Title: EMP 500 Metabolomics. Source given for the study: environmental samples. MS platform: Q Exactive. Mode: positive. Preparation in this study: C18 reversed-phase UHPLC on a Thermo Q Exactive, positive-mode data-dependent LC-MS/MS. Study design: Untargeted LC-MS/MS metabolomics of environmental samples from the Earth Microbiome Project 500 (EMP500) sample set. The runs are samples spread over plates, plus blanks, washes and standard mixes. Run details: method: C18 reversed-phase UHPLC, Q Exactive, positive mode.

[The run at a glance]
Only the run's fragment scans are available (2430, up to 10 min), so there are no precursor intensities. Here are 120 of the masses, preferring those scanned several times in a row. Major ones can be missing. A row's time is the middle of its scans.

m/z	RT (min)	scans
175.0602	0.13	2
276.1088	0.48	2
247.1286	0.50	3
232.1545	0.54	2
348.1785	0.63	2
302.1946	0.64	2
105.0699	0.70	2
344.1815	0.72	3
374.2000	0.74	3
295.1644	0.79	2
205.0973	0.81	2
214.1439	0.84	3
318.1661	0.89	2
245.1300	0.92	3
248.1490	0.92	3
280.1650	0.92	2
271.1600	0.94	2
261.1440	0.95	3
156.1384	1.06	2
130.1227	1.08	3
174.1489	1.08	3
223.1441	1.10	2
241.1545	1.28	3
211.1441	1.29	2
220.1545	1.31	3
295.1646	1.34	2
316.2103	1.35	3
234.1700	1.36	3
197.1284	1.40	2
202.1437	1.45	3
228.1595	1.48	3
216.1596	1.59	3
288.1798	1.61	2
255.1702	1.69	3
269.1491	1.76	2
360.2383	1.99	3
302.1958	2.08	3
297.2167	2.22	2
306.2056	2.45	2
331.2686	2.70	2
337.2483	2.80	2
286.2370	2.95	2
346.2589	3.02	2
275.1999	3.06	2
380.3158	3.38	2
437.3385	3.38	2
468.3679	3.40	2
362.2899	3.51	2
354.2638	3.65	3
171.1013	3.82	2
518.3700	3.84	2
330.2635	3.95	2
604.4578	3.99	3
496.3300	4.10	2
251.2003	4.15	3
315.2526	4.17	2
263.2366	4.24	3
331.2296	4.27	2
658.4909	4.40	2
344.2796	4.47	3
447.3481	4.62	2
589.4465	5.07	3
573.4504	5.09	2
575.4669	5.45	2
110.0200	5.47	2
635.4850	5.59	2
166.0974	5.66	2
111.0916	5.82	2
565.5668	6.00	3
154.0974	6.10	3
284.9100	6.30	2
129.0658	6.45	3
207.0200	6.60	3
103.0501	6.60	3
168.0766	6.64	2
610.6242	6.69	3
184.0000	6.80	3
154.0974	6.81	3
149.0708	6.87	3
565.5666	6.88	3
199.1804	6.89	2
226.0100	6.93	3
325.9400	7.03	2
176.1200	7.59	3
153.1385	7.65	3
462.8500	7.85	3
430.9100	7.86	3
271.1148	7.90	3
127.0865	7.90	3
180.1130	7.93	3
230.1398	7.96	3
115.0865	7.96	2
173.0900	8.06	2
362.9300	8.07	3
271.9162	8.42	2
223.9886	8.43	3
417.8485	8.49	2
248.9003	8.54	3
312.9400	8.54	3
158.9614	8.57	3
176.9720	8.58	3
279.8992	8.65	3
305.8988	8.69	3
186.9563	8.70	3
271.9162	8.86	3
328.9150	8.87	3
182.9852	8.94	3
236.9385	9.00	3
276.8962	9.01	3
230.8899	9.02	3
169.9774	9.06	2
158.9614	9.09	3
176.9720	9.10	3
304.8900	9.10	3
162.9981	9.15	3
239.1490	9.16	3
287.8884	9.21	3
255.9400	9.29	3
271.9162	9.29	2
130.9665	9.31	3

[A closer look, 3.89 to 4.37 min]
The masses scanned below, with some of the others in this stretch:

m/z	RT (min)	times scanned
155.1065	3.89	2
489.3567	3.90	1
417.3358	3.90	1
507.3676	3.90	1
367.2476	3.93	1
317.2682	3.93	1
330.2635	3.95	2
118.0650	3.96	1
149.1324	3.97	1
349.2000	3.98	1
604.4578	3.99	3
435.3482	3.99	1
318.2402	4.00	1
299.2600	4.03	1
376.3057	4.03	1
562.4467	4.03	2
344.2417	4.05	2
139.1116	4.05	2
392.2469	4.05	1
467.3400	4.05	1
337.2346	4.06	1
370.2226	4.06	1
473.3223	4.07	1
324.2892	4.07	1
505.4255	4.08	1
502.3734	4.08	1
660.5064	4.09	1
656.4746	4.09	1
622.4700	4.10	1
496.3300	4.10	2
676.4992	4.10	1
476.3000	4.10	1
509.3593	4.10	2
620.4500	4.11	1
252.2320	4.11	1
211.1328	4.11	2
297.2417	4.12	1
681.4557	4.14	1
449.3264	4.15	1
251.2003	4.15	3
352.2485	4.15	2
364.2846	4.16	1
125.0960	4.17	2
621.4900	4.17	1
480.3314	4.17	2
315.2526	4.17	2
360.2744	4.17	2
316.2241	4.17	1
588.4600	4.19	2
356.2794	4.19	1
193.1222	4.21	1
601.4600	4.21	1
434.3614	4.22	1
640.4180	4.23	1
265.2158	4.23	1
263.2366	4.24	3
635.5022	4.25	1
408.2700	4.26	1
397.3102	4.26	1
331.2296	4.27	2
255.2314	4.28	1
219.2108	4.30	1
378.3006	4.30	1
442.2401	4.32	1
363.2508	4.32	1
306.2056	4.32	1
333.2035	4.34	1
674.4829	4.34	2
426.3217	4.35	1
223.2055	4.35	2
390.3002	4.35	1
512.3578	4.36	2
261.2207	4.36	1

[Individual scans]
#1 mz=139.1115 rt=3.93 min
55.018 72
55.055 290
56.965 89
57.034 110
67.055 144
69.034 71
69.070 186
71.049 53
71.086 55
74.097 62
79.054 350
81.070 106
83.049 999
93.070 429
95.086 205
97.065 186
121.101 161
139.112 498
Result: The ion is C9H15O+.
Assigned peaks: 139.112: precursor | 97.065: C6H9O+ (loss of C3H6) | 95.086: C7H11+ (loss of C2H4O) | 93.070: C7H9+ (loss of C2H6O) | 83.049: C5H7O+ (loss of C4H8) | 81.070: C6H9+ (loss of C3H6O) | 79.054: C6H7+ (loss of C3H8O) | 71.086: C5H11+ (loss of C4H4O) | 71.049: C4H7O+ (loss of C5H8) | 69.070: C5H9+ (loss of C4H6O) | 69.034: C4H5O+ (loss of C5H10) | 67.055: C5H7+ (loss of C4H8O) | 57.034: C3H5O+ (loss of C6H10) | 55.055: C4H7+ (loss of C5H8O) | 55.018: C3H3O+ (loss of C6H12)

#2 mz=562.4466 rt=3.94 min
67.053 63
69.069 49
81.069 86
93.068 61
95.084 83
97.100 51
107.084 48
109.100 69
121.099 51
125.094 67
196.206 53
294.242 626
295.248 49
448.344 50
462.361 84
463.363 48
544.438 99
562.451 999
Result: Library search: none. Formula: undetermined. Mass differences fit H2O to 544.438.

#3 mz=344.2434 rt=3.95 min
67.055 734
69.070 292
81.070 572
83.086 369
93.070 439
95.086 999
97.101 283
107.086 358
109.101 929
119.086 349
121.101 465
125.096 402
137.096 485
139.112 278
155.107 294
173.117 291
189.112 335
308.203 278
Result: The ion is C18H34NO5+. Another ion of the same compound would help confirm this.
Assigned peaks: 189.112: C9H17O4+ | 173.117: C9H17O3+ | 155.107: C9H15O2+ | 139.112: C9H15O+ | 137.096: C9H13O+ | 125.096: C8H13O+ | 119.086: C9H11+ | 109.101: C8H13+ | 107.086: C8H11+ | 97.101: C7H13+ | 95.086: C7H11+ | 93.070: C7H9+ | 83.086: C6H11+ | 81.070: C6H9+ | 69.070: C5H9+ | 67.055: C5H7+

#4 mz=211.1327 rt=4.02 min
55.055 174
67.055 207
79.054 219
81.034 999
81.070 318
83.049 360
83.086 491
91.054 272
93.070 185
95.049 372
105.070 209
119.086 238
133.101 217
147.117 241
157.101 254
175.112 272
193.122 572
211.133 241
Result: The ion is C12H19O3+.
Assigned peaks: 211.133: precursor | 193.122: C12H17O2+ (loss of H2O) | 175.112: C12H15O+ (loss of 2 H2O) | 157.101: C12H13+ (loss of 3 H2O) | 147.117: C11H15+ (loss of CH2O2 + H2O) | 133.101: C10H13+ (loss of C2H6O3) | 119.086: C9H11+ (loss of C3H8O3) | 105.070: C8H9+ | 95.049: C6H7O+ | 93.070: C7H9+ | 91.054: C7H7+ | 83.086: C6H11+ | 83.049: C5H7O+ | 81.070: C6H9+ | 81.034: C5H5O+ | 79.054: C6H7+ | 67.055: C5H7+ | 55.055: C4H7+

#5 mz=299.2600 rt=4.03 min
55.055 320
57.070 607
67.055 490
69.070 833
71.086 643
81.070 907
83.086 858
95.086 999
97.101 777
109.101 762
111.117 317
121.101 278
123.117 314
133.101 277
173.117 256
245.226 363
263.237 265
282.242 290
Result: The ion is C18H35O3+.
Assigned peaks: 263.237: C18H31O+ (loss of 2 H2O) | 245.226: C18H29+ (loss of 3 H2O) | 173.117: C9H17O3+ | 133.101: C10H13+ | 123.117: C9H15+ | 111.117: C8H15+ | 109.101: C8H13+ | 97.101: C7H13+ | 95.086: C7H11+ | 83.086: C6H11+ | 81.070: C6H9+ | 71.086: C5H11+ | 69.070: C5H9+ | 67.055: C5H7+ | 57.070: C4H9+ | 55.055: C4H7+

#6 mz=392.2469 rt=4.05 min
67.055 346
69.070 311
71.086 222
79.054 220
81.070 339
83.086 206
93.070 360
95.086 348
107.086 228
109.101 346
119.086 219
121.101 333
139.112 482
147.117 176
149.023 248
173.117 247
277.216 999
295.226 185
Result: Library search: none. Ranked ion formulas (unconfirmed): C19H38NO5S+ 0.67. Top candidate: [M+H]+ of C19H37NO5S. Assuming C19H38NO5S+: assigned product ions: 295.226 C18H31O3+, 277.216 C18H29O2+, 173.117 C9H17O3+, 149.023 C8H5O3+, 147.117 C11H15+, 139.112 C9H15O+, 119.086 C9H11+, 109.101 C8H13+, 107.086 C8H11+, 95.086 C7H11+, 93.070 C7H9+, 83.086 C6H11+, 81.070 C6H9+, 79.054 C6H7+, 71.086 C5H11+, 69.070 C5H9+, 67.055 C5H7+.

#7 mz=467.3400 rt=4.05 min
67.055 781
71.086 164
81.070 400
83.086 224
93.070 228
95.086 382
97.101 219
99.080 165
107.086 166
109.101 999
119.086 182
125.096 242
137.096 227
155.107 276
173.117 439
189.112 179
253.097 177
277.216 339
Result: Tentative composition C27H47O6+.
Assigned peaks: 277.216: C18H29O2+ | 189.112: C9H17O4+ | 173.117: C9H17O3+ | 155.107: C9H15O2+ | 137.096: C9H13O+ | 125.096: C8H13O+ | 119.086: C9H11+ | 109.101: C8H13+ | 107.086: C8H11+ | 99.080: C6H11O+ | 97.101: C7H13+ | 95.086: C7H11+ | 93.070: C7H9+ | 83.086: C6H11+ | 81.070: C6H9+ | 71.086: C5H11+ | 67.055: C5H7+

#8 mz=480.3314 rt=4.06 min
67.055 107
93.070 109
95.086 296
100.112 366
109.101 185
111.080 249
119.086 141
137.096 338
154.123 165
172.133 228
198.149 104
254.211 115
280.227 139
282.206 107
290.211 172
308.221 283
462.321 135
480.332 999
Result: The ion is C27H46NO6+.
Assigned peaks: 480.332: precursor | 462.321: C27H44NO5+ (loss of H2O) | 308.221: C18H30NO3+ | 290.211: C18H28NO2+ | 282.206: C16H28NO3+ | 280.227: C17H30NO2+ | 254.211: C15H28NO2+ | 198.149: C11H20NO2+ | 172.133: C9H18NO2+ | 154.123: C9H16NO+ | 137.096: C9H13O+ | 119.086: C9H11+ | 111.080: C7H11O+ | 109.101: C8H13+ | 100.112: C6H14N+ | 95.086: C7H11+ | 93.070: C7H9+ | 67.055: C5H7+

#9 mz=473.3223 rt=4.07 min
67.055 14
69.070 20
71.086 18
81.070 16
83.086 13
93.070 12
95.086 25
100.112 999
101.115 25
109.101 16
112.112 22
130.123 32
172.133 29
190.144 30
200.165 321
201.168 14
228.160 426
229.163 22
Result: The ion is C24H45N2O7+.
Assigned peaks: 228.160: C12H22NO3+ | 200.165: C11H22NO2+ | 100.112: C6H14N+

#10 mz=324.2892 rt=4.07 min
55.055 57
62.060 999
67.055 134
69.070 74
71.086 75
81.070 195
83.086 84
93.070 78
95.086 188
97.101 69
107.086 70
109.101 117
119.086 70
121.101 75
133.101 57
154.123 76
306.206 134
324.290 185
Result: [M+H]+ of NAE 18:2, C20H37NO2.
Assigned peaks: 324.290: precursor | 154.123: C9H16NO+ | 133.101: C10H13+ | 119.086: C9H11+ | 109.101: C8H13+ | 107.086: C8H11+ | 97.101: C7H13+ | 95.086: C7H11+ | 93.070: C7H9+ | 83.086: C6H11+ | 81.070: C6H9+ | 71.086: C5H11+ | 69.070: C5H9+ | 67.055: C5H7+ | 62.060: C2H8NO+ | 55.055: C4H7+

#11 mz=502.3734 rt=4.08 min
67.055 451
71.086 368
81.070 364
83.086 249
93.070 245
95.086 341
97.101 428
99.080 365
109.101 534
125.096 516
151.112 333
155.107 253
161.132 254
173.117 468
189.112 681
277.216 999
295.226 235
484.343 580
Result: Tentative composition C27H52NO7+. A better scan would help confirm this.
Structure candidates for C27H48O7 [M+NH4]+, most likely first: CC(CO)CCCC(C)C1C(O)C(O)C2C1(C)CCC1C3(C)CCC(O)C(O)C3C(O)CC12O 8% | CC(CO)CCCC(C)C1C(O)C(O)C2C1(C)CCC1C3(C)CCC(O)CC3C(O)C(O)C12O 6% | something else 86%
Assigned peaks: 295.226: C18H31O3+ | 189.112: C9H17O4+ | 173.117: C9H17O3+ | 161.132: C12H17+ | 155.107: C9H15O2+ | 151.112: C10H15O+ | 125.096: C8H13O+ | 109.101: C8H13+ | 99.080: C6H11O+ | 97.101: C7H13+ | 95.086: C7H11+ | 93.070: C7H9+ | 83.086: C6H11+ | 81.070: C6H9+ | 71.086: C5H11+ | 67.055: C5H7+

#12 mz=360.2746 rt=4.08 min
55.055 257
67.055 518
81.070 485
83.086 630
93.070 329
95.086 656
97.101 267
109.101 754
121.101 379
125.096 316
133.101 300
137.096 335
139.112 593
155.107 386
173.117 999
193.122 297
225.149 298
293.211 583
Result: Ion C19H38NO5+, likely [M+NH4]+ of C19H34O5; structure open.
Assigned peaks: 293.211: C18H29O3+ | 193.122: C12H17O2+ | 173.117: C9H17O3+ | 155.107: C9H15O2+ | 139.112: C9H15O+ | 137.096: C9H13O+ | 133.101: C10H13+ | 125.096: C8H13O+ | 109.101: C8H13+ | 97.101: C7H13+ | 95.086: C7H11+ | 93.070: C7H9+ | 83.086: C6H11+ | 81.070: C6H9+ | 67.055: C5H7+ | 55.055: C4H7+

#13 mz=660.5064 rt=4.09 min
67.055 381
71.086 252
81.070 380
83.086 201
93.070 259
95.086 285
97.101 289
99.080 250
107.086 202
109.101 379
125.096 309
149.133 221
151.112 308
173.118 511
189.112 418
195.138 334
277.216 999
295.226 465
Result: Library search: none. Ranked ion formulas (unconfirmed): C36H70NO9+ 0.18. Low-mass fragments fit 173.118 C9H17O3+, 151.112 C10H15O+, 149.133 C11H17+, 109.101 C8H13+, 107.086 C8H11+, 97.101 C7H13+, 95.086 C7H11+, 93.070 C7H9+, 83.086 C6H11+, 81.070 C6H9+, 71.086 C5H11+, 67.055 C5H7+.

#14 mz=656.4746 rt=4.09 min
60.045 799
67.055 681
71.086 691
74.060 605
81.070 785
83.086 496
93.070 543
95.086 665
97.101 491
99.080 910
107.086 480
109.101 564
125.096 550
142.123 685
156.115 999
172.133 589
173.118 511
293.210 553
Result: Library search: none. Ranked ion formulas (unconfirmed): C36H66NO9+ 0.27. Low-mass fragments fit 173.118 C9H17O3+, 125.096 C8H13O+, 109.101 C8H13+, 107.086 C8H11+, 97.101 C7H13+, 95.086 C7H11+, 93.070 C7H9+, 83.086 C6H11+, 81.070 C6H9+, 74.060 C3H8NO+, 71.086 C5H11+, 67.055 C5H7+, 60.045 C2H6NO+.

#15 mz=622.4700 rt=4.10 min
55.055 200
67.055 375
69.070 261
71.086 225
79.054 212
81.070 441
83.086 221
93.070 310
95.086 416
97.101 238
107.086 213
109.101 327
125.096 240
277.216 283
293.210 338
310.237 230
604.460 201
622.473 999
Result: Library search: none. Ranked ion formulas (unconfirmed): C36H64NO7+ 0.58; C33H68NO7S+ 0.11. Top candidate: [M+H]+ of C36H63NO7. Assuming C36H64NO7+: peaks explained: 604.460 C36H62NO6+, 310.237 C18H32NO3+, 293.210 C18H29O3+, 277.216 C18H29O2+, 125.096 C8H13O+, 109.101 C8H13+, 107.086 C8H11+, 97.101 C7H13+, 95.086 C7H11+, 93.070 C7H9+, 83.086 C6H11+, 81.070 C6H9+, 79.054 C6H7+, 71.086 C5H11+, 69.070 C5H9+, 67.055 C5H7+, 55.055 C4H7+. Mass differences fit H2O to 604.460.

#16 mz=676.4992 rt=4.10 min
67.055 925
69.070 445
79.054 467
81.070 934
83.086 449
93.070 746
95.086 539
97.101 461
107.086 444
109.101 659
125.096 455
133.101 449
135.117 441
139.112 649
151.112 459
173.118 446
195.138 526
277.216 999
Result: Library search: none. Ranked ion formulas (unconfirmed): C36H70NO10+ 0.47. Low-mass fragments fit 173.118 C9H17O3+, 135.117 C10H15+, 133.101 C10H13+, 109.101 C8H13+, 107.086 C8H11+, 97.101 C7H13+, 95.086 C7H11+, 93.070 C7H9+, 83.086 C6H11+, 81.070 C6H9+, 79.054 C6H7+, 69.070 C5H9+, 67.055 C5H7+.

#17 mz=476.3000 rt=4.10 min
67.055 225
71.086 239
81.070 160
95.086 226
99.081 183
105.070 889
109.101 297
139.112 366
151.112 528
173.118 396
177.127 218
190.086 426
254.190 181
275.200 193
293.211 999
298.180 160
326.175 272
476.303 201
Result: Tentative composition C27H42NO6+.
Assigned peaks: 476.303: precursor | 298.180: C19H24NO2+ | 293.211: C18H29O3+ | 275.200: C18H27O2+ | 254.190: C18H24N+ | 190.086: C11H12NO2+ | 177.127: C12H17O+ | 173.118: C9H17O3+ | 151.112: C10H15O+ | 139.112: C9H15O+ | 109.101: C8H13+ | 105.070: C8H9+ | 99.081: C6H11O+ | 95.086: C7H11+ | 81.070: C6H9+ | 71.086: C5H11+ | 67.055: C5H7+

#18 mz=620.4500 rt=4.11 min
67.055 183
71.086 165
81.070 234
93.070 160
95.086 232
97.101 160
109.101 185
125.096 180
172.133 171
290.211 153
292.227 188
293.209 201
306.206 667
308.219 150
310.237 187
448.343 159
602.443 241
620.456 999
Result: Tentative composition C36H62NO7+.
Assigned peaks: 620.456: precursor | 602.443: C36H60NO6+ (loss of H2O) | 448.343: C27H46NO4+ | 310.237: C18H32NO3+ | 306.206: C18H28NO3+ | 292.227: C18H30NO2+ | 290.211: C18H28NO2+ | 172.133: C9H18NO2+ | 125.096: C8H13O+ | 109.101: C8H13+ | 97.101: C7H13+ | 95.086: C7H11+ | 93.070: C7H9+ | 81.070: C6H9+ | 71.086: C5H11+ | 67.055: C5H7+

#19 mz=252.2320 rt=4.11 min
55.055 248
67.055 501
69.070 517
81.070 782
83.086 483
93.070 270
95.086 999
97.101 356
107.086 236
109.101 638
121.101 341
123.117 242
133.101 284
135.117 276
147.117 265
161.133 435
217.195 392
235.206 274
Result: The ion is C16H30NO+. Likely class: Fatty Acyls.
Assigned peaks: 235.206: C16H27O+ (loss of NH3) | 217.195: C16H25+ (loss of H2O + NH3) | 135.117: C10H15+ | 133.101: C10H13+ | 123.117: C9H15+ | 109.101: C8H13+ | 107.086: C8H11+ | 97.101: C7H13+ | 95.086: C7H11+ | 93.070: C7H9+ | 83.086: C6H11+ | 81.070: C6H9+ | 69.070: C5H9+ | 67.055: C5H7+ | 55.055: C4H7+

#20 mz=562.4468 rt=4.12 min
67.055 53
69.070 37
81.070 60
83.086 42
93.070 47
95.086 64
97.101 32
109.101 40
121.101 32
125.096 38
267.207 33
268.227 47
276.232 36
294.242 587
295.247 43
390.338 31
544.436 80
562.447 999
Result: The ion is C34H60NO5+.
Assigned peaks: 562.447: precursor | 544.436: C34H58NO4+ (loss of H2O) | 390.338: C25H44NO2+ | 294.242: C18H32NO2+ | 276.232: C18H30NO+ | 268.227: C16H30NO2+ | 125.096: C8H13O+ | 109.101: C8H13+ | 97.101: C7H13+ | 95.086: C7H11+ | 93.070: C7H9+ | 83.086: C6H11+ | 81.070: C6H9+ | 69.070: C5H9+ | 67.055: C5H7+

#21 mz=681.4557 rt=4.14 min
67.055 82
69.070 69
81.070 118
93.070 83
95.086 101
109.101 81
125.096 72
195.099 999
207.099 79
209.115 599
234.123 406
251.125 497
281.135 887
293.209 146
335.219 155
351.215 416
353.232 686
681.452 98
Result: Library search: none. Formula: undetermined. Low-mass fragments fit 109.101 C8H13+, 95.086 C7H11+, 93.070 C7H9+, 81.070 C6H9+, 69.070 C5H9+, 67.055 C5H7+.

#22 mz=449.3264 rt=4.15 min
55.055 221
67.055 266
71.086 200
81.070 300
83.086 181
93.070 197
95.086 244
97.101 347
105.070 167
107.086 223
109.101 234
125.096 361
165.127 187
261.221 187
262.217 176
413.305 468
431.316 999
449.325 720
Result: The ion is C27H45O5+.
Assigned peaks: 449.325: precursor | 431.316: C27H43O4+ (loss of H2O) | 413.305: C27H41O3+ (loss of 2 H2O) | 261.221: C18H29O+ | 165.127: C11H17O+ | 125.096: C8H13O+ | 109.101: C8H13+ | 107.086: C8H11+ | 105.070: C8H9+ | 97.101: C7H13+ | 95.086: C7H11+ | 93.070: C7H9+ | 83.086: C6H11+ | 81.070: C6H9+ | 71.086: C5H11+ | 67.055: C5H7+ | 55.055: C4H7+

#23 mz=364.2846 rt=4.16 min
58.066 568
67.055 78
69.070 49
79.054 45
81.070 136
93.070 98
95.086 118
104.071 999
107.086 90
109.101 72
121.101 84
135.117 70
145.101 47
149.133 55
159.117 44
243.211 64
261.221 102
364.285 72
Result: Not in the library, but it fragments like FA 18:3 amide of norvaline offset by -14.0157 = -CH2. Formula C22H37NO3, [M+H]+. Reads as one CH2 fewer (demethylated form or lower homolog).
Assigned peaks: 364.285: precursor | 261.221: C18H29O+ | 243.211: C18H27+ | 159.117: C12H15+ | 149.133: C11H17+ | 145.101: C11H13+ | 135.117: C10H15+ | 109.101: C8H13+ | 107.086: C8H11+ | 104.071: C4H10NO2+ | 95.086: C7H11+ | 93.070: C7H9+ | 81.070: C6H9+ | 79.054: C6H7+ | 69.070: C5H9+ | 67.055: C5H7+ | 58.066: C3H8N+

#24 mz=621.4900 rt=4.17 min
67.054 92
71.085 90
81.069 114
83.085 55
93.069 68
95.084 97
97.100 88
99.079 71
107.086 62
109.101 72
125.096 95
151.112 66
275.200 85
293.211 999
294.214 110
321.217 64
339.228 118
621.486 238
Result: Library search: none. Formula: undetermined. Low-mass fragments fit 151.112 C10H15O+, 109.101 C8H13+, 107.086 C8H11+, 83.085 C6H11+, 81.069 C6H9+, 71.085 C5H11+, 67.054 C5H7+.

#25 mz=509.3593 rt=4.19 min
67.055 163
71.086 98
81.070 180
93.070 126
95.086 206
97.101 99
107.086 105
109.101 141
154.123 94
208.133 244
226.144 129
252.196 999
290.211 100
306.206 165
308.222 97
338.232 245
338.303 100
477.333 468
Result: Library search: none. Ranked ion formulas (unconfirmed): C28H49N2O6+ 0.61. Top candidate: [M+H]+ of C28H48N2O6. Assuming C28H49N2O6+: assigned ions: 477.333 C27H45N2O5+, 338.232 C19H32NO4+, 308.222 C18H30NO3+, 306.206 C18H28NO3+, 290.211 C18H28NO2+, 252.196 C15H26NO2+, 226.144 C12H20NO3+, 208.133 C12H18NO2+, 154.123 C9H16NO+, 109.101 C8H13+, 107.086 C8H11+, 97.101 C7H13+, 95.086 C7H11+, 93.070 C7H9+, 81.070 C6H9+, 71.086 C5H11+, 67.055 C5H7+. Mass differences fit CH4O to 477.333.

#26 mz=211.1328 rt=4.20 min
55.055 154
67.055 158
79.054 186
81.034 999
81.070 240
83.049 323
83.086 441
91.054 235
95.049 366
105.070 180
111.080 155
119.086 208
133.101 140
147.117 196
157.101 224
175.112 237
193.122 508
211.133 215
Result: The ion is C12H19O3+.
Assigned peaks: 211.133: precursor | 193.122: C12H17O2+ (loss of H2O) | 175.112: C12H15O+ (loss of 2 H2O) | 157.101: C12H13+ (loss of 3 H2O) | 147.117: C11H15+ (loss of CH2O2 + H2O) | 133.101: C10H13+ (loss of C2H6O3) | 119.086: C9H11+ (loss of C3H8O3) | 111.080: C7H11O+ | 105.070: C8H9+ | 95.049: C6H7O+ | 91.054: C7H7+ | 83.086: C6H11+ | 83.049: C5H7O+ | 81.070: C6H9+ | 81.034: C5H5O+ | 79.054: C6H7+ | 67.055: C5H7+ | 55.055: C4H7+

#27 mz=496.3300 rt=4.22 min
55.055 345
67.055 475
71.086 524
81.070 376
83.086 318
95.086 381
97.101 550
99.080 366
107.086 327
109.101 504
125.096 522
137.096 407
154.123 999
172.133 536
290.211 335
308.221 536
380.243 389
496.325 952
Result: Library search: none. Formula: undetermined. Low-mass fragments fit 109.101 C8H13+, 107.086 C8H11+, 97.101 C7H13+, 95.086 C7H11+, 83.086 C6H11+, 81.070 C6H9+, 71.086 C5H11+, 67.055 C5H7+, 55.055 C4H7+.

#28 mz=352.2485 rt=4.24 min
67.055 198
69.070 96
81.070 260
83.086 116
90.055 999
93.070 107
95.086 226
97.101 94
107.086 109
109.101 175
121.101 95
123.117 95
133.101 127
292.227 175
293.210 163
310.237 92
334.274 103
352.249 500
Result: Level 3: related to FA 17:2 amide of alanine, with +O -H2 (+13.9793 Da). Ion C20H34NO4+, neutral C20H33NO4. The link is tentative.
Assigned peaks: 352.249: precursor | 133.101: C10H13+ | 123.117: C9H15+ | 109.101: C8H13+ | 107.086: C8H11+ | 97.101: C7H13+ | 95.086: C7H11+ | 93.070: C7H9+ | 90.055: C3H8NO2+ | 83.086: C6H11+ | 81.070: C6H9+ | 69.070: C5H9+ | 67.055: C5H7+

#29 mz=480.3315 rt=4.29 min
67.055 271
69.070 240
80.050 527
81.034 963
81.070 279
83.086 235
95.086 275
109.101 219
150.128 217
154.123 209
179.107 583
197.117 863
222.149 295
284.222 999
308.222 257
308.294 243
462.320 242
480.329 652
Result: Tentative composition C27H46NO6+.
Assigned peaks: 480.329: precursor | 462.320: C27H44NO5+ (loss of H2O) | 308.294: C20H38NO+ | 308.222: C18H30NO3+ | 284.222: C16H30NO3+ | 222.149: C13H20NO2+ | 197.117: C11H17O3+ | 179.107: C11H15O2+ | 154.123: C9H16NO+ | 150.128: C10H16N+ | 109.101: C8H13+ | 95.086: C7H11+ | 83.086: C6H11+ | 81.070: C6H9+ | 81.034: C5H5O+ | 80.050: C5H6N+ | 69.070: C5H9+ | 67.055: C5H7+

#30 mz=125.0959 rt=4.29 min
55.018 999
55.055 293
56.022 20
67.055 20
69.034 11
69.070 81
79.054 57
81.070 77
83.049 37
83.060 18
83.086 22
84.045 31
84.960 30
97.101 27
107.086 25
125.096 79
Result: The ion is C8H13O+.
Assigned peaks: 125.096: precursor | 81.070: C6H9+ (loss of C2H4O) | 79.054: C6H7+ (loss of C2H6O) | 69.070: C5H9+ (loss of C3H4O) | 55.055: C4H7+ (loss of C4H6O) | 55.018: C3H3O+ (loss of C5H10)

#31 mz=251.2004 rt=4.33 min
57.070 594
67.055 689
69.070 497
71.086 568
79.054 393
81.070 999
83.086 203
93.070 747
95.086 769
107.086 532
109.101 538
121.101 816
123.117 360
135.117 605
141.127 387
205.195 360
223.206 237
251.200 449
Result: The ion is C16H27O2+.
Assigned peaks: 251.200: precursor | 223.206: C15H27O+ (loss of CO) | 205.195: C15H25+ (loss of CH2O2) | 141.127: C9H17O+ | 135.117: C10H15+ | 123.117: C9H15+ | 109.101: C8H13+ | 107.086: C8H11+ | 95.086: C7H11+ | 93.070: C7H9+ | 83.086: C6H11+ | 81.070: C6H9+ | 79.054: C6H7+ | 71.086: C5H11+ | 69.070: C5H9+ | 67.055: C5H7+ | 57.070: C4H9+

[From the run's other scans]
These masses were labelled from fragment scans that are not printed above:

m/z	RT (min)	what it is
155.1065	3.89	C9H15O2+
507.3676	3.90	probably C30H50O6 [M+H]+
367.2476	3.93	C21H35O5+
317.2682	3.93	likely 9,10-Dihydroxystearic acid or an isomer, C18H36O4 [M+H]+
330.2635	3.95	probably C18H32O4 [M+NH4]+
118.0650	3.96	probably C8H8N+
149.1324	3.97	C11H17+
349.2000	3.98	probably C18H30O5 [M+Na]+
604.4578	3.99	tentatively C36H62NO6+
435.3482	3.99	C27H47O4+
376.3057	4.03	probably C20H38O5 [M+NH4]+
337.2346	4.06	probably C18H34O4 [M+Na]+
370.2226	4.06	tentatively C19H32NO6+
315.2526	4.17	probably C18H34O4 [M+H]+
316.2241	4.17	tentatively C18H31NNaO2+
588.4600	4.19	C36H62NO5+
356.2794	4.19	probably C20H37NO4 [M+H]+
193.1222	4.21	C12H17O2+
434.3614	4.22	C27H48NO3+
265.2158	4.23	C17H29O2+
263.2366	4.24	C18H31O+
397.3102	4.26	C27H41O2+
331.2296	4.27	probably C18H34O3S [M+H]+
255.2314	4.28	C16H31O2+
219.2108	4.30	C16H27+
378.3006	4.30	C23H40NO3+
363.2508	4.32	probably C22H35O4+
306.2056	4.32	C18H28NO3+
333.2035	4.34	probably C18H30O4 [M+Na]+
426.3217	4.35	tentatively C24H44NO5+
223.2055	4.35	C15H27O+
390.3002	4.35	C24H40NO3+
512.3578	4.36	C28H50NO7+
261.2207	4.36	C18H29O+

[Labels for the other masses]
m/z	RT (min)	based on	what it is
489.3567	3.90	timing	probably [M+H-H2O]+ of the molecule that gives 507.3676 (C30H50O6)
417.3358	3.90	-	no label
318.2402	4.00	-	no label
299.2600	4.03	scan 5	C18H35O3+
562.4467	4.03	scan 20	C34H60NO5+
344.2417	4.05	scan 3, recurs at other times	probably C18H34NO5+ (perhaps background, or a peak's tail)
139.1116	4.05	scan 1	C9H15O+
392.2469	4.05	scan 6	no label
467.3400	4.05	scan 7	tentatively C27H47O6+
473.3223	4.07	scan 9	C24H45N2O7+
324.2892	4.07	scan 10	NAE 18:2, C20H37NO2 [M+H]+
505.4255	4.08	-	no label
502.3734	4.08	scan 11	tentatively C27H52NO7+
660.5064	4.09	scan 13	no label
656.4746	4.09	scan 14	no label
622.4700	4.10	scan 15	no label
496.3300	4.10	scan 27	no label
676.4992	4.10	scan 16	no label
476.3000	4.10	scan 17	tentatively C27H42NO6+
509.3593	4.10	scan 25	no label
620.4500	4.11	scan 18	tentatively C36H62NO7+
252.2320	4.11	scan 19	C16H30NO+
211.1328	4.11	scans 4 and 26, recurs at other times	C12H19O3+ (perhaps background, or a peak's tail)
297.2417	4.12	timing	probably [M+H-H2O]+ of the molecule that gives 315.2526 (C18H34O4)
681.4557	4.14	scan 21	no label
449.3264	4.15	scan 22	C27H45O5+
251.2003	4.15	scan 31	C16H27O2+
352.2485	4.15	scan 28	C20H34NO4+
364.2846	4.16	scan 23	probably C22H37NO3 [M+H]+
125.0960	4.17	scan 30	C8H13O+
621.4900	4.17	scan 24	no label
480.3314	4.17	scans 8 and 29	C27H46NO6+
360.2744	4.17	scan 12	probably C19H34O5 [M+NH4]+
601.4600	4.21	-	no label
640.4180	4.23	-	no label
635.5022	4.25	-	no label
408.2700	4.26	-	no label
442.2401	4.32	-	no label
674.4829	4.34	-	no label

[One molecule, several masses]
- At 3.90 min, 2 masses probably come from one molecule, C30H50O6: 507.3676 [M+H]+ and 489.3567 [M+H-H2O]+.
- At 4.17 min, 2 masses probably come from one molecule, C18H34O4: 315.2526 [M+H]+ and 297.2417 [M+H-H2O]+.